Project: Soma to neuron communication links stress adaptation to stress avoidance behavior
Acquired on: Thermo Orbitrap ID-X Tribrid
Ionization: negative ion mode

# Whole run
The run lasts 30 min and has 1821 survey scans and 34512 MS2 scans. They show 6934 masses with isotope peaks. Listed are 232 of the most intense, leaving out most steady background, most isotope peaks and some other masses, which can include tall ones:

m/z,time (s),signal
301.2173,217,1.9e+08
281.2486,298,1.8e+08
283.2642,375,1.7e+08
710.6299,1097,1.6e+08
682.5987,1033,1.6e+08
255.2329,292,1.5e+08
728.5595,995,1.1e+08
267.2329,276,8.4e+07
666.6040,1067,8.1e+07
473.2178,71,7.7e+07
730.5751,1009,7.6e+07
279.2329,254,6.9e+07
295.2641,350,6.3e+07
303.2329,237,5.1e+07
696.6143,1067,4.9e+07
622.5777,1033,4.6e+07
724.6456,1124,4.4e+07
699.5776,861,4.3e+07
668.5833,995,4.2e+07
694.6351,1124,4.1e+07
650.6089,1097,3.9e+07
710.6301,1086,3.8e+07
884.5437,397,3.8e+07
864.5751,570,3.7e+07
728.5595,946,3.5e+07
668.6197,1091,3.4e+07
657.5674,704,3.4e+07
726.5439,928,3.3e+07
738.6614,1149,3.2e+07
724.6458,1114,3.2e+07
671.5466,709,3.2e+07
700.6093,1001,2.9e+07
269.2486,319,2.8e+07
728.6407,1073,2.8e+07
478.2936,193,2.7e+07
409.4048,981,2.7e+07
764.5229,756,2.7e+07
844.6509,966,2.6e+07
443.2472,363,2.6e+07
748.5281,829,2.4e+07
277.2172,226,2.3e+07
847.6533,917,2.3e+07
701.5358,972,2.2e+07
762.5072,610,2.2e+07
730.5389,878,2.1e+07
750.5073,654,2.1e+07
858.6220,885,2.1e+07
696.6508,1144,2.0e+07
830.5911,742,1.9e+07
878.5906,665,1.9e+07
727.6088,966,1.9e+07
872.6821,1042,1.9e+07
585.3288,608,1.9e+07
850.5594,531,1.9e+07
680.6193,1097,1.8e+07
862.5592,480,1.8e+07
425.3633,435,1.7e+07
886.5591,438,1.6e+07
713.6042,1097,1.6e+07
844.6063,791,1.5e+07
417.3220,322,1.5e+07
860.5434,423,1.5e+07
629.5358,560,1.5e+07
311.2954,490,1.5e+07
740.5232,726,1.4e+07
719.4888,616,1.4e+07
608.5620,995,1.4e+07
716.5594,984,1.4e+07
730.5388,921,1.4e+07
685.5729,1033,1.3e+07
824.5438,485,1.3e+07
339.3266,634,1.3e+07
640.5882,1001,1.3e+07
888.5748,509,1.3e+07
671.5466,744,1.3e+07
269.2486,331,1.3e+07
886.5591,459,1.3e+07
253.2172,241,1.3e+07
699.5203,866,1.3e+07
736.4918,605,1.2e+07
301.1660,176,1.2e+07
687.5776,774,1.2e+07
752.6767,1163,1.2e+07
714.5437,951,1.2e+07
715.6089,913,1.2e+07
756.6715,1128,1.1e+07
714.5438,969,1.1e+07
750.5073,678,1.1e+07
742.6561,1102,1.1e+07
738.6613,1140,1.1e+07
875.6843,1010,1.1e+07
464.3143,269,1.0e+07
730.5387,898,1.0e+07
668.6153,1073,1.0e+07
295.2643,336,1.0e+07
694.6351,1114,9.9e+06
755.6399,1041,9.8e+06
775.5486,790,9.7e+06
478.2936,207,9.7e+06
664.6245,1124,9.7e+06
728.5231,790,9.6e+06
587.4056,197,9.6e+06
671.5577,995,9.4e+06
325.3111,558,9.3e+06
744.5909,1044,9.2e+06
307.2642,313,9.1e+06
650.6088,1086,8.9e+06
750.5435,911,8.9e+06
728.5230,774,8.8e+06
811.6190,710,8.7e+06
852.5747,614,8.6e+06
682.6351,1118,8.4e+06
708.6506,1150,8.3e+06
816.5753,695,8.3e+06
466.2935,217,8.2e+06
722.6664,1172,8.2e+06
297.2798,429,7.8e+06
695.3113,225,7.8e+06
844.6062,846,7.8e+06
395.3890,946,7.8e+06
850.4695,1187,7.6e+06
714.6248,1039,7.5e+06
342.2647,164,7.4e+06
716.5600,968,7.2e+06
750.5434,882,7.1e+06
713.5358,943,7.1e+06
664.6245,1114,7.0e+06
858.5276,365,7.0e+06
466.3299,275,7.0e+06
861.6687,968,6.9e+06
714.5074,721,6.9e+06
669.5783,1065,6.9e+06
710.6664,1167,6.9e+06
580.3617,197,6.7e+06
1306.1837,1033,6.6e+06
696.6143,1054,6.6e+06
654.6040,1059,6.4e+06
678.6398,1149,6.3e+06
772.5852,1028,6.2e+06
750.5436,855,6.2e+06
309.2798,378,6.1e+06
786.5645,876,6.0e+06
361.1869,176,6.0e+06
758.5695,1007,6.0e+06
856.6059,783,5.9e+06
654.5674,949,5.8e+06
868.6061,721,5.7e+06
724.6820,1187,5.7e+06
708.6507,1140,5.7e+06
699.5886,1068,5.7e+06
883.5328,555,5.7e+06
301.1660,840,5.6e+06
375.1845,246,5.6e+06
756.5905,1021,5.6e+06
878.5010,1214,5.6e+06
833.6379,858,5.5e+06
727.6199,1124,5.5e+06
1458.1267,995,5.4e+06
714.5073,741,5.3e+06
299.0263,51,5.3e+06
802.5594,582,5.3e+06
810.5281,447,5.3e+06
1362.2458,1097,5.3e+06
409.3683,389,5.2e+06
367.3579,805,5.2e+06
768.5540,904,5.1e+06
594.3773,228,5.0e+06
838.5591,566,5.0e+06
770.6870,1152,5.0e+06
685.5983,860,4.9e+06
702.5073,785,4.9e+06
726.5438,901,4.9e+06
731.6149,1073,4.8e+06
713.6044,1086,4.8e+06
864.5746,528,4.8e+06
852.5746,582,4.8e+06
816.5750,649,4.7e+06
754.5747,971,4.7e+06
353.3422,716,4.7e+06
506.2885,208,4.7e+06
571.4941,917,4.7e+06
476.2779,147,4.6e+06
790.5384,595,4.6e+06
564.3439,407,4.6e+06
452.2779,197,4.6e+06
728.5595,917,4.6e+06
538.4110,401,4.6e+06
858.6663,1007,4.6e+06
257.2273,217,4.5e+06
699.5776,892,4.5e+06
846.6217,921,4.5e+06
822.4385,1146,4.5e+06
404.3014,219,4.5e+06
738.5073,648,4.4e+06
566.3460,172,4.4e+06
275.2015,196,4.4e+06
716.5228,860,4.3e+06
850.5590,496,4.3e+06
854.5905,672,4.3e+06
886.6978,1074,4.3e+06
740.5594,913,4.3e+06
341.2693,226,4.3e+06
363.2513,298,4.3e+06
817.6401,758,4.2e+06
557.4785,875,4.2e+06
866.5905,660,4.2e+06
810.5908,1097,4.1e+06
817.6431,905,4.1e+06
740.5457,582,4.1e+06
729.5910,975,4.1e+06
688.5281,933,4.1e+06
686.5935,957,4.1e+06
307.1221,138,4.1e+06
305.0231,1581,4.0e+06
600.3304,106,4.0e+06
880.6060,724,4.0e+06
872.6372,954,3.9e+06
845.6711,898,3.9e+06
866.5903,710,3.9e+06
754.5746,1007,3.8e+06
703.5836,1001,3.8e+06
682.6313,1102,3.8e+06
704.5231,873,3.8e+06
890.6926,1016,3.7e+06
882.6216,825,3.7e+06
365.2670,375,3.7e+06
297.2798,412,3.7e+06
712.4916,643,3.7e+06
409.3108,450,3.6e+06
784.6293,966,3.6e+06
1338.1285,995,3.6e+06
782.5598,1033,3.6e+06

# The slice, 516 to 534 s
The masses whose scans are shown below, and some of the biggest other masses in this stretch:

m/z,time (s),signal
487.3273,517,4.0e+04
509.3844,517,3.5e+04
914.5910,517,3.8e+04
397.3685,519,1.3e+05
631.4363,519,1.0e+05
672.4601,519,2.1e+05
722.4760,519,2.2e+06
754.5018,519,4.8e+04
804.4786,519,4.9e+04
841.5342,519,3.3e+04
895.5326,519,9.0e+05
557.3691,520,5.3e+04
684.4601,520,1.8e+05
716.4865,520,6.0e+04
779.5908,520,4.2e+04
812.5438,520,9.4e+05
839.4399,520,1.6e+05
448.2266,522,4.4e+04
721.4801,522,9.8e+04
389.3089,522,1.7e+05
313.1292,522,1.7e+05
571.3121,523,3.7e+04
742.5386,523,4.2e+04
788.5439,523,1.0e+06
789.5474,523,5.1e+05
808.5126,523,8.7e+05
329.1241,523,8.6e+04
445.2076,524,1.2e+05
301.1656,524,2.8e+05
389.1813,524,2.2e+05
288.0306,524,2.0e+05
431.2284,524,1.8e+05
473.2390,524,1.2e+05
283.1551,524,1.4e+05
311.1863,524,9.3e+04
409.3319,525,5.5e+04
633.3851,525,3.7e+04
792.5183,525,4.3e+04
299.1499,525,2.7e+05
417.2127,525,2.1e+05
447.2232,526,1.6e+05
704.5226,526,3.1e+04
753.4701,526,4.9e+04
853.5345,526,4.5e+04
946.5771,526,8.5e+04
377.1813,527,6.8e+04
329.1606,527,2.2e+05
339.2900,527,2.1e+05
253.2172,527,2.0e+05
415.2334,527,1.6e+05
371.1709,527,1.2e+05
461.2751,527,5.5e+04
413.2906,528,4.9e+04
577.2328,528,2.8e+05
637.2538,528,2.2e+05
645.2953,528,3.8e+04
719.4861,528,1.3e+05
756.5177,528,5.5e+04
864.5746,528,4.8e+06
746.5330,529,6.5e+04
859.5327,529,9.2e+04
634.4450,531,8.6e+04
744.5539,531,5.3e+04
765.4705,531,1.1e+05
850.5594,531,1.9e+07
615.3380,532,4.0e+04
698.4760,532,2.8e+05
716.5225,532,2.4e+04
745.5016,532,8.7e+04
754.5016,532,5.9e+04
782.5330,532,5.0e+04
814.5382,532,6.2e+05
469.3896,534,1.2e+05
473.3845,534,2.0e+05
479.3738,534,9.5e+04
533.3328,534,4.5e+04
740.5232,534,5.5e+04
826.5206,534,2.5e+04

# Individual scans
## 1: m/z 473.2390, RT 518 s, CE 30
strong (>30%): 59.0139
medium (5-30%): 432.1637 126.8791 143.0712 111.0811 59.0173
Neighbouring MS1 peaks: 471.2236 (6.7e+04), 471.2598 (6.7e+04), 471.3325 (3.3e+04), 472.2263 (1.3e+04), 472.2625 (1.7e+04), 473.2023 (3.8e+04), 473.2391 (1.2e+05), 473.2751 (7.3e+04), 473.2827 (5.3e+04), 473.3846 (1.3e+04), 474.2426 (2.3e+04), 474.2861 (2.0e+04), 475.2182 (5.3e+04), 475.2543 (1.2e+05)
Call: Ion formula probably C23H37O10-. This scan alone may not settle the call. (p = 0.77) The spectrum may be mixed.
Peak assignments:
- 143.0712 C7H11O3-
- 111.0811 C7H11O-
- 59.0139 C2H3O2-

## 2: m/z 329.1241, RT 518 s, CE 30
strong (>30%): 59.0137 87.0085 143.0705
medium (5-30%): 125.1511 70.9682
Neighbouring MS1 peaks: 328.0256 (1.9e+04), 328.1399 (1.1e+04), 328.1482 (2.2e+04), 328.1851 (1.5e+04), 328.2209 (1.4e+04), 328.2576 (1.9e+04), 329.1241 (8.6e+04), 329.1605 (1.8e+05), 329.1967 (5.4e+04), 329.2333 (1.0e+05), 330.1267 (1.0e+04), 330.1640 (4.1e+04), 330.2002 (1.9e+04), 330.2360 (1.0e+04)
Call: Ion formula probably C15H21O8-. This scan alone may not settle the call. (p = 0.86) The spectrum may be mixed.
Peak assignments:
- 143.0705 C7H11O3-
- 87.0085 C3H3O3-
- 59.0137 C2H3O2-

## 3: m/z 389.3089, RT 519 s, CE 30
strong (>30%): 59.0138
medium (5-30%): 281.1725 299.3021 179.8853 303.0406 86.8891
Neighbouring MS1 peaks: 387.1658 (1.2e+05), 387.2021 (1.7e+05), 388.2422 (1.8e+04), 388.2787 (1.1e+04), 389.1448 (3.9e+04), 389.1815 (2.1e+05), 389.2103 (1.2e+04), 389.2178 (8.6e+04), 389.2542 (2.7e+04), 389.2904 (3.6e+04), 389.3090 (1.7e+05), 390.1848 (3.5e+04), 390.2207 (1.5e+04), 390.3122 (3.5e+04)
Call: Formula candidates: C22H45O3S-, score 0.26. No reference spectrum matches. The spectrum may be mixed.

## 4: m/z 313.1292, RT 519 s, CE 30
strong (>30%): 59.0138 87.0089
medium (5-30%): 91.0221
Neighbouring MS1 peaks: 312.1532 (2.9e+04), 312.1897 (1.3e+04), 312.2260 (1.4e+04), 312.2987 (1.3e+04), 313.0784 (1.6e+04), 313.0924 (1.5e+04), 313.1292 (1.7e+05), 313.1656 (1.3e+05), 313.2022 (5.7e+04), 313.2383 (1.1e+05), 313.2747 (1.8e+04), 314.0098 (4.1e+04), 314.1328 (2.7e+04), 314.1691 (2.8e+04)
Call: Ion formula probably C15H21O7-. This scan alone may not settle the call. (p = 0.83) The spectrum may be mixed.
Peak assignments:
- 87.0089 C3H3O3-
- 59.0138 C2H3O2-

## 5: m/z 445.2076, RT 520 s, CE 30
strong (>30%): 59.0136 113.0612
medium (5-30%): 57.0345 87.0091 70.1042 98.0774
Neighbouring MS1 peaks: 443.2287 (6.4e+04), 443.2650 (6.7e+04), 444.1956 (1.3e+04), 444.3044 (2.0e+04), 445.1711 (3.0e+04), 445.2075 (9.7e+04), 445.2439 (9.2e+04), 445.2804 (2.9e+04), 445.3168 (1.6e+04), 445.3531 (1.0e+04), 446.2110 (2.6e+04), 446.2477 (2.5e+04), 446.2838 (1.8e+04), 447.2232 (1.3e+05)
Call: Ion formula probably C21H33O10-. (p = 0.62) The spectrum may be mixed.
Peak assignments:
- 113.0612 C6H9O2-
- 87.0091 C3H3O3-
- 59.0136 C2H3O2-
- 57.0345 C3H5O-

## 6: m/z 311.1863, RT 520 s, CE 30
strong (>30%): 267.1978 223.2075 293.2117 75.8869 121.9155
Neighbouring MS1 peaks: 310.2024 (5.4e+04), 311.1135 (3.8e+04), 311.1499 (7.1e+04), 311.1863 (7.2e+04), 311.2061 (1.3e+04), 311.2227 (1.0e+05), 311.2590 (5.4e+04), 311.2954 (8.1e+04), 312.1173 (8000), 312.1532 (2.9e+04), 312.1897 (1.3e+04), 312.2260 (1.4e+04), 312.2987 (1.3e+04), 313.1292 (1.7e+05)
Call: Ion formula C17H27O5-; adduct and structure open. The spectrum may be mixed.

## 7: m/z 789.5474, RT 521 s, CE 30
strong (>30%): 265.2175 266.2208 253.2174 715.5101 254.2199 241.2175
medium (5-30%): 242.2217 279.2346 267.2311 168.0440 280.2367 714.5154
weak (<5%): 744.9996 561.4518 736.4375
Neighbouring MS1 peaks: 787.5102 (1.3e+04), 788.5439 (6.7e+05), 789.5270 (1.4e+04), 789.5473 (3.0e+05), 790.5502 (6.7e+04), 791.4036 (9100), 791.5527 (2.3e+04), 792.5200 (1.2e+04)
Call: Lipid PC 32:2 (C40H76NO8P, [M+CH3COO]-); chains and positions are not fixed. The selected precursor is its M+1 isotope peak. (p = 0.90)

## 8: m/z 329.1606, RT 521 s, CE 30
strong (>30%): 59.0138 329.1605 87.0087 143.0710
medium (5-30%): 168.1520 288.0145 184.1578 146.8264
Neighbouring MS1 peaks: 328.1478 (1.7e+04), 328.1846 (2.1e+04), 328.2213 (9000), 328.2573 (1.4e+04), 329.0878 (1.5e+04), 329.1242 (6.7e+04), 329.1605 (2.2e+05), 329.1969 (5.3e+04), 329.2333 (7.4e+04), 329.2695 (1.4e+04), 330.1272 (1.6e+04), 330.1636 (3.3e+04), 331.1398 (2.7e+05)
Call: Ion formula probably C16H25O7-. This scan alone may not settle the call. (p = 0.83) The spectrum may be mixed.
Peak assignments:
- 329.1605 C16H25O7- (precursor)
- 143.0710 C7H11O3-
- 87.0087 C3H3O3-
- 59.0138 C2H3O2-

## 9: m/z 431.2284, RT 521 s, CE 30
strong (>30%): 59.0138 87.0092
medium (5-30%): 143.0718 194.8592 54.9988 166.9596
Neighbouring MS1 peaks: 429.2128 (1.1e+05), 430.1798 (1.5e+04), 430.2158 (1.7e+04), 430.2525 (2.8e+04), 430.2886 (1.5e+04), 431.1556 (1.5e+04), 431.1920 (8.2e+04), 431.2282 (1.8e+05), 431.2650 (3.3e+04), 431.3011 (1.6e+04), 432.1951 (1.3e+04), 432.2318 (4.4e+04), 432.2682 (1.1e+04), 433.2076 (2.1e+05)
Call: Ion formula probably C21H35O9-. (p = 0.68).
Peak assignments:
- 143.0718 C7H11O3-
- 87.0092 C3H3O3-
- 59.0138 C2H3O2-

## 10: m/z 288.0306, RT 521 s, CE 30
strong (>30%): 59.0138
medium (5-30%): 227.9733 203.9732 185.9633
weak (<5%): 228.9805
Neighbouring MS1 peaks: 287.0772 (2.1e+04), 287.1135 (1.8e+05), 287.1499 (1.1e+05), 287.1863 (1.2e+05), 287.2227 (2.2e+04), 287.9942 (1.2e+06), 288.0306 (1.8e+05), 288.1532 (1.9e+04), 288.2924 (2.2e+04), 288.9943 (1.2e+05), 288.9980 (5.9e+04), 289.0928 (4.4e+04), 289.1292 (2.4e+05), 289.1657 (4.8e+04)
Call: Formula candidates: C11H12Cl2N3O2-, score 0.58. The first would be C11H13Cl2N3O2 as [M-H]-. If C11H12Cl2N3O2-: assigned product ions: 227.9733 C8H4Cl2N3O-, 203.9732 C6H4Cl2N3O-, 185.9633 C6H2Cl2N3-, 59.0138 C2H3O2-. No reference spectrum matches. The spectrum may be mixed.

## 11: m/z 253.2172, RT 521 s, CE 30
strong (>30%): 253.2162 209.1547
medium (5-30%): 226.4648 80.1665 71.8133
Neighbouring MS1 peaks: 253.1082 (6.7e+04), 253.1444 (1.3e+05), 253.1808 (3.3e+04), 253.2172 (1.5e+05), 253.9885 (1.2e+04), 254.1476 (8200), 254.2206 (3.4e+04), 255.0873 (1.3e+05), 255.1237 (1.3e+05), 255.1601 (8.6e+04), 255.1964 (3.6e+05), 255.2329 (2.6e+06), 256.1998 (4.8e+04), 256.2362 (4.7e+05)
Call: Ion formula C16H29O2-; adduct and structure open. This scan alone may not settle the call. (p = 0.97) The spectrum may be mixed.
Peak assignments:
- 253.2162 C16H29O2- (precursor)
- 209.1547 C13H21O2-

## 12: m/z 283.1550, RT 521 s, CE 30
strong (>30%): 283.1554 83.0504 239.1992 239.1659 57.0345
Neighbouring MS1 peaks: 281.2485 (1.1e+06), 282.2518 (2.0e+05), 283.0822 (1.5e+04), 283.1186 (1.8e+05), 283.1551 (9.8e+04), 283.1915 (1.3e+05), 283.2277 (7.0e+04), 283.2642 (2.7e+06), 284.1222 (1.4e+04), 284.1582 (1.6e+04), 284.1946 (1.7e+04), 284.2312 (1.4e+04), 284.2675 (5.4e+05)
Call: Ion formula probably C15H23O5-. This scan alone may not settle the call. (p = 0.86) The spectrum may be mixed.
Peak assignments:
- 283.1554 C15H23O5- (precursor)
- 239.1659 C14H23O3-
- 83.0504 C5H7O-
- 57.0345 C3H5O-

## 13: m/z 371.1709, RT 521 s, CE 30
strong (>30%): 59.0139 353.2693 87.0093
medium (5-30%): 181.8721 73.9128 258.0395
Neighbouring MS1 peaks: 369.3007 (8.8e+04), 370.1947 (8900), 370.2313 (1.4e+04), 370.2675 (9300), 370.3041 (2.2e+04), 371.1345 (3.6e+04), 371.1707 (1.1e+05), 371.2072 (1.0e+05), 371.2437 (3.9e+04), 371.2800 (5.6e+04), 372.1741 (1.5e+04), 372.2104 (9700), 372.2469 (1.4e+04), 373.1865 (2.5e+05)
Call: Ion formula probably C18H27O8-. (p = 0.80) The spectrum may be mixed.
Peak assignments:
- 87.0093 C3H3O3-
- 59.0139 C2H3O2-

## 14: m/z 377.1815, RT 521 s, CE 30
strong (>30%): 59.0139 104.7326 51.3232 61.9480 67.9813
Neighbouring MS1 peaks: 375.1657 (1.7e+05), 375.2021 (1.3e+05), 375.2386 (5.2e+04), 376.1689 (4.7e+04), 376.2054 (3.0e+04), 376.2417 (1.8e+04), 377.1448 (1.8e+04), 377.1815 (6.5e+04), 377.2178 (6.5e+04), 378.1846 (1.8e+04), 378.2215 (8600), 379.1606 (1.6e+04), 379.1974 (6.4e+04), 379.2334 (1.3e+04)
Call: Ion formula probably C17H29O9-. This scan alone may not settle the call. Some main peaks are unassigned, so the spectrum may be mixed. The spectrum may be mixed.

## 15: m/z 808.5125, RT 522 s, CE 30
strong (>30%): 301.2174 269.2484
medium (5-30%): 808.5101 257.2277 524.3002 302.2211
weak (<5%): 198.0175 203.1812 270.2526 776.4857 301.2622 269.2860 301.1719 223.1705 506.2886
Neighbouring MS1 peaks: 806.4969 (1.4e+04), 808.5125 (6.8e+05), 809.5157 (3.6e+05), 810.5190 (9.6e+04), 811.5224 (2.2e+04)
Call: Likely the lipid PE 38:6 (C43H74NO8P, [M+HCOO]-). (p = 0.72).
Peak assignments:
- 808.5101 C44H75NO10P- (precursor)
- 524.3002 C24H47NO9P-
- 301.2174 C20H29O2-
- 269.2484 C17H33O2-
- 257.2277 C19H29-

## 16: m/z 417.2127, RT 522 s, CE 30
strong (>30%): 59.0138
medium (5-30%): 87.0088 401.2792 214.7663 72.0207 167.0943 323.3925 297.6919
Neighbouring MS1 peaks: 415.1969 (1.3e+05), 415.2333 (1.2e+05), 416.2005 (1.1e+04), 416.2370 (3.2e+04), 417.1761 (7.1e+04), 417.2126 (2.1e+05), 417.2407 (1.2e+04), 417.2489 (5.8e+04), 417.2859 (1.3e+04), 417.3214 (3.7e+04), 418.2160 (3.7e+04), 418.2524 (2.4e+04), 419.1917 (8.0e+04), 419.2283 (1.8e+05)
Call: Ion formula probably C20H33O9-. (p = 0.59).
Peak assignments:
- 87.0088 C3H3O3-
- 59.0138 C2H3O2-

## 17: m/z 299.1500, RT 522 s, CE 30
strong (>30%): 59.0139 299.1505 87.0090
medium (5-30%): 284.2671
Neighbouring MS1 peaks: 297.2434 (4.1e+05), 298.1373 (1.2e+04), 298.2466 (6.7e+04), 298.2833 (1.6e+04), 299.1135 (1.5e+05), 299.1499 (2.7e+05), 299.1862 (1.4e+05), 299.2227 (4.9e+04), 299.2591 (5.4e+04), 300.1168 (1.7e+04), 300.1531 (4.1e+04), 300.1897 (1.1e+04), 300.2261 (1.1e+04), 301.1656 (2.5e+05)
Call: Ion formula probably C15H23O6-. (p = 0.54) The spectrum may be mixed.
Peak assignments:
- 299.1505 C15H23O6- (precursor)
- 87.0090 C3H3O3-
- 59.0139 C2H3O2-

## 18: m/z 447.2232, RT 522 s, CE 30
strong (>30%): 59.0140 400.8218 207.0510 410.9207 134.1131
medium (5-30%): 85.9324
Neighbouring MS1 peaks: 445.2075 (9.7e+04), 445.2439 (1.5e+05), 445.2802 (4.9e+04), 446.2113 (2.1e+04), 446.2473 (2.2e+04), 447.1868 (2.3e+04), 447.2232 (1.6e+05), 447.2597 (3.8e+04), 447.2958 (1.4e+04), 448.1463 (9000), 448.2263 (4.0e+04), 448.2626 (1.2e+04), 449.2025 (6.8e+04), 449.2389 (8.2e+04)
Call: Ion formula probably C21H35O10-. (p = 0.78).
Peak assignments:
- 207.0510 C7H11O7-
- 59.0140 C2H3O2-

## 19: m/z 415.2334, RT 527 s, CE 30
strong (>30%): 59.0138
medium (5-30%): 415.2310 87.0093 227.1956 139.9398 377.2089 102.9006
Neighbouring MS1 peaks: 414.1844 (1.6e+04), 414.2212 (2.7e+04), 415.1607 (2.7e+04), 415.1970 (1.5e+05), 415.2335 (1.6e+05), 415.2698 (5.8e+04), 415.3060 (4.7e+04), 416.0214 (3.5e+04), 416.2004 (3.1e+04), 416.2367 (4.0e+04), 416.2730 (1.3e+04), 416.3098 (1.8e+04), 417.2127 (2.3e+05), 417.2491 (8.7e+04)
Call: Ion formula probably C21H35O8-. (p = 0.70) The spectrum may be mixed.
Peak assignments:
- 415.2310 C21H35O8- (precursor)
- 87.0093 C3H3O3-
- 59.0138 C2H3O2-

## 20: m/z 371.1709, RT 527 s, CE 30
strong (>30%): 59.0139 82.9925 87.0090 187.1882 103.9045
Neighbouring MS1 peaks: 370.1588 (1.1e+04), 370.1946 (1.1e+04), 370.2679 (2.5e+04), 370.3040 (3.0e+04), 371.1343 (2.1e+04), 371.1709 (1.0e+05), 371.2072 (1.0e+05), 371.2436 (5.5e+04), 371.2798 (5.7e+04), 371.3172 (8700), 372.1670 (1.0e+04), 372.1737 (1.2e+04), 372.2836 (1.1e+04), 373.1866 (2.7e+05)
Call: Ion formula probably C18H27O8-. (p = 0.54) The spectrum may be mixed.
Peak assignments:
- 87.0090 C3H3O3-
- 59.0139 C2H3O2-

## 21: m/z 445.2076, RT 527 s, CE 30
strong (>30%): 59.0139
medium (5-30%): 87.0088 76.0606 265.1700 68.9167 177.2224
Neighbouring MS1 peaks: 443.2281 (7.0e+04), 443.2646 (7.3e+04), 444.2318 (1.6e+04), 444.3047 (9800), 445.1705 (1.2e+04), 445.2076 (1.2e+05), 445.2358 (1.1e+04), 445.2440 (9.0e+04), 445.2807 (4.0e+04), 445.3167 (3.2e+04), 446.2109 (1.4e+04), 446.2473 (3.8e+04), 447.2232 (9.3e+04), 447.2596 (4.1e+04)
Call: Ion formula probably C21H33O10-. This scan alone may not settle the call. (p = 0.85) The spectrum may be mixed.
Peak assignments:
- 87.0088 C3H3O3-
- 59.0139 C2H3O2-

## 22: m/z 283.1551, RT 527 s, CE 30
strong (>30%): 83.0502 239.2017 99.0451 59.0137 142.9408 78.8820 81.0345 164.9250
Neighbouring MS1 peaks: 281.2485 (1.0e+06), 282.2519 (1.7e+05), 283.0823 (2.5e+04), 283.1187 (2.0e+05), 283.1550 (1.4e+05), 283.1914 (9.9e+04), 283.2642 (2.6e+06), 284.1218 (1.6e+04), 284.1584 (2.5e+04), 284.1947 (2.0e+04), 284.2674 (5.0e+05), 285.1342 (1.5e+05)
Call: Ion formula probably C15H23O5-. (p = 0.90) The spectrum may be mixed.
Peak assignments:
- 99.0451 C5H7O2-
- 83.0502 C5H7O-
- 81.0345 C5H5O-
- 59.0137 C2H3O2-

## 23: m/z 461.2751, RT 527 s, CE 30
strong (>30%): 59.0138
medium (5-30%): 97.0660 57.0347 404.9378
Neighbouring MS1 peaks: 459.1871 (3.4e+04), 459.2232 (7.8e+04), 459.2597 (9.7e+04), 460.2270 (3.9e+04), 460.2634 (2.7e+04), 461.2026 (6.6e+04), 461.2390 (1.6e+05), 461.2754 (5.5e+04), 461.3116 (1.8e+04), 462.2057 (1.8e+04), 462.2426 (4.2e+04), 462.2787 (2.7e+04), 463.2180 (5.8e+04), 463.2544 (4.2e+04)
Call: Ion formula probably C23H41O9-. Another ion of the same compound would help confirm this. (p = 0.81) The spectrum may be mixed.
Peak assignments:
- 97.0660 C6H9O-
- 59.0138 C2H3O2-
- 57.0347 C3H5O-

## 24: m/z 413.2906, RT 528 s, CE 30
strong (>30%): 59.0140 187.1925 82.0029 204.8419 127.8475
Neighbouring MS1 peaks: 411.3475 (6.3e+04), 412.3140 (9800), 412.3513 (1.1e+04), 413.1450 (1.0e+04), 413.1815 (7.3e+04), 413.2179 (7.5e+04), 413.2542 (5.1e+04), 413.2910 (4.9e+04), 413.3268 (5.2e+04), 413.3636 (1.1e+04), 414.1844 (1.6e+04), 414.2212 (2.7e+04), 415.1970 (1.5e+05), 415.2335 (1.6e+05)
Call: Ion formula probably C23H41O6-. Some main peaks are unassigned, so the spectrum may be mixed. The spectrum may be mixed.

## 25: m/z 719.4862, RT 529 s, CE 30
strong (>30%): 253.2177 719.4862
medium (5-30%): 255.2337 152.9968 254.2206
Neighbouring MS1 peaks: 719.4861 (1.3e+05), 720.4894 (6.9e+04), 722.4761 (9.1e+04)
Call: Ion formula probably C38H72O10P-.
Peak assignments:
- 719.4862 C38H72O10P- (precursor)
- 255.2337 C16H31O2-
- 253.2177 C16H29O2-

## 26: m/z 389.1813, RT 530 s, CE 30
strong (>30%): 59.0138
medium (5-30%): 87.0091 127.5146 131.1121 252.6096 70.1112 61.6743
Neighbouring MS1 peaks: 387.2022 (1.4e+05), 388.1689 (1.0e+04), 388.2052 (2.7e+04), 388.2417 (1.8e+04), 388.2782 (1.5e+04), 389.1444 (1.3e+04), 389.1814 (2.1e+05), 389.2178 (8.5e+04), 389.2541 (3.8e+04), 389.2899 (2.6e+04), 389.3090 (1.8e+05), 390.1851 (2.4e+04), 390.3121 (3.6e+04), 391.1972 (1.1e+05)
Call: Ion formula C18H29O9-; adduct and structure open. (p = 0.90) The spectrum may be mixed.
Peak assignments:
- 87.0091 C3H3O3-
- 59.0138 C2H3O2-

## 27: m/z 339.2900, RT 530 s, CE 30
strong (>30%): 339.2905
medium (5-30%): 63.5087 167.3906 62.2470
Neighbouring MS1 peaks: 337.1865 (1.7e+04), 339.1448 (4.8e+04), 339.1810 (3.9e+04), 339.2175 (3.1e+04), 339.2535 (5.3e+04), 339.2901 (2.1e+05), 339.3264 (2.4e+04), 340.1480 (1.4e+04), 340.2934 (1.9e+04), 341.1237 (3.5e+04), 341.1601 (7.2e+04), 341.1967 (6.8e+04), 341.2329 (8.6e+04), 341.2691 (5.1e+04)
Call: Ion formula probably C21H39O3-. This scan alone may not settle the call.

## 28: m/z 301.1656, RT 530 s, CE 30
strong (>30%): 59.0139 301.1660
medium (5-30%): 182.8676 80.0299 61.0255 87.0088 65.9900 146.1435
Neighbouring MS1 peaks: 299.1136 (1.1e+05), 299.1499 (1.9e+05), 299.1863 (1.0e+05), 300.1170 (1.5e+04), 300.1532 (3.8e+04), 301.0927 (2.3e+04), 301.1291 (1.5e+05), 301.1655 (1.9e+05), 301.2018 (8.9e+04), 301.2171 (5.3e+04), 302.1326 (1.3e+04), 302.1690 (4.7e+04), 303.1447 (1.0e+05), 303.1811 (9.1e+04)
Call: Ion formula probably C15H25O6-. The spectrum may be mixed.

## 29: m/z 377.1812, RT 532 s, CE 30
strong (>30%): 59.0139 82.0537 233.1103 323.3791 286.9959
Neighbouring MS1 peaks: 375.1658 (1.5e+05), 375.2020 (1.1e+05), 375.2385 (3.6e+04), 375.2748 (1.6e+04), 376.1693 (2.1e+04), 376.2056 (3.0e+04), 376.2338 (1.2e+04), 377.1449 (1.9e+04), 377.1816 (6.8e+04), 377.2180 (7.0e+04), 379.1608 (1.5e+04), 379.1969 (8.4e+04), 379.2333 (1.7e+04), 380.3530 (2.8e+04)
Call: Ion formula probably C17H29O9-. This scan alone may not settle the call. Some main peaks are unassigned, so the spectrum may be mixed. The spectrum may be mixed.

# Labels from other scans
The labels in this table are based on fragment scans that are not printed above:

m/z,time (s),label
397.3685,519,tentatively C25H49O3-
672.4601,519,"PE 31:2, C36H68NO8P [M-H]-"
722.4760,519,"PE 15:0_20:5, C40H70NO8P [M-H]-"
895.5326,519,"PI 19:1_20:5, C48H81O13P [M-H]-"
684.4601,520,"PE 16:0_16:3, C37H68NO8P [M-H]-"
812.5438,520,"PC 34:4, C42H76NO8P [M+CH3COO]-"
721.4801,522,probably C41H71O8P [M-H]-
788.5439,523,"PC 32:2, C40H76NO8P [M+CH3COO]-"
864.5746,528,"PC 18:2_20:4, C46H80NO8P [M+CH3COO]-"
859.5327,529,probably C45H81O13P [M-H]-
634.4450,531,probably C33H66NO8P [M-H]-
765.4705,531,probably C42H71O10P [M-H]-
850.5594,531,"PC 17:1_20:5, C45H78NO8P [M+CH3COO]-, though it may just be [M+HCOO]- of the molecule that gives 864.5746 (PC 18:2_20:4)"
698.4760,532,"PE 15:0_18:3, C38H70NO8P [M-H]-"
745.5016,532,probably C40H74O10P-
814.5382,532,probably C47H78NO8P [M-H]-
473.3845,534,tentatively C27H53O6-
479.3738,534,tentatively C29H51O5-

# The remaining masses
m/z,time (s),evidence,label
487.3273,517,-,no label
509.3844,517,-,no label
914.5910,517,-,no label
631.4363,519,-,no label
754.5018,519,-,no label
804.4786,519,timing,probably [M-H+CH3COONa]- of the molecule that gives 722.4760 (PE 15:0_20:5)
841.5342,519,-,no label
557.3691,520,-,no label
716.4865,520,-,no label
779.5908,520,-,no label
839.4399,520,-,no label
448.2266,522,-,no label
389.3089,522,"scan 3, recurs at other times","no label (perhaps background, or a peak's tail)"
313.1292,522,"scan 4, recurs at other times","tentatively C15H21O7- (the spectrum may be mixed) (perhaps background, or a peak's tail)"
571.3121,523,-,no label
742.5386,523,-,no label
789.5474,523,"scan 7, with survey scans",probably an isotope peak of 788.5439
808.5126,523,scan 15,"likely PE 38:6, C43H74NO8P [M+HCOO]-"
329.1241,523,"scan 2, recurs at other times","tentatively C15H21O8- (the spectrum may be mixed) (perhaps background, or a peak's tail)"
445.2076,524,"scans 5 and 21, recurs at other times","tentatively C21H33O10- (the spectrum may be mixed) (perhaps background, or a peak's tail)"
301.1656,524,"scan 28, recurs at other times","tentatively C15H25O6- (the spectrum may be mixed) (perhaps background, or a peak's tail)"
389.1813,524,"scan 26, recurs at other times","C18H29O9- (the spectrum may be mixed) (perhaps background, or a peak's tail)"
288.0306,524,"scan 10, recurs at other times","no label (perhaps background, or a peak's tail)"
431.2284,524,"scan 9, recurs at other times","tentatively C21H35O9- (perhaps background, or a peak's tail)"
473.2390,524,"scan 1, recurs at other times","tentatively C23H37O10- (the spectrum may be mixed) (perhaps background, or a peak's tail)"
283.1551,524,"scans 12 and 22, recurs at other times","tentatively C15H23O5- (the spectrum may be mixed) (perhaps background, or a peak's tail)"
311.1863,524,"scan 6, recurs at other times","probably C17H27O5- (the spectrum may be mixed) (perhaps background, or a peak's tail)"
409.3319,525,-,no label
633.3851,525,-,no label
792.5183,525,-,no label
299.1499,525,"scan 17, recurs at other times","tentatively C15H23O6- (the spectrum may be mixed) (perhaps background, or a peak's tail)"
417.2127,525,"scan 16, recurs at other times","tentatively C20H33O9- (perhaps background, or a peak's tail)"
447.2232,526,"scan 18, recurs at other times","tentatively C21H35O10- (perhaps background, or a peak's tail)"
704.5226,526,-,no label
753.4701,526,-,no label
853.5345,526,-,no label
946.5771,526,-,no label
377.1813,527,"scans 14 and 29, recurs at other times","tentatively C17H29O9- (the spectrum may be mixed) (perhaps background, or a peak's tail)"
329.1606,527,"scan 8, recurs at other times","tentatively C16H25O7- (the spectrum may be mixed) (perhaps background, or a peak's tail)"
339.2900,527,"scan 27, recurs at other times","tentatively C21H39O3- (perhaps background, or a peak's tail)"
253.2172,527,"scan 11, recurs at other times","probably C16H29O2- (the spectrum may be mixed) (perhaps background, or a peak's tail)"
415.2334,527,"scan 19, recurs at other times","tentatively C21H35O8- (the spectrum may be mixed) (perhaps background, or a peak's tail)"
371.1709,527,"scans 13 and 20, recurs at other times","tentatively C18H27O8- (the spectrum may be mixed) (perhaps background, or a peak's tail)"
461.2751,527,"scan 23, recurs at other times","tentatively C23H41O9- (the spectrum may be mixed) (perhaps background, or a peak's tail)"
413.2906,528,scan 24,tentatively C23H41O6- (the spectrum may be mixed)
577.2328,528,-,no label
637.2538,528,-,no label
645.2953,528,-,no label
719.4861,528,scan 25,tentatively C38H72O10P-
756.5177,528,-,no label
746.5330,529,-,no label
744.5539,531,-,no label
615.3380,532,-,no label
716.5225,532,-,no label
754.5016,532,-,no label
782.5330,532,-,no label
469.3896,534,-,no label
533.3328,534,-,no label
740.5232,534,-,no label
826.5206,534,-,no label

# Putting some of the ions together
- At 519 s, 2 masses probably come from one molecule, PE 15:0_20:5 (C40H70NO8P): 722.4760 [M-H]- and 804.4786 [M-H+CH3COONa]-.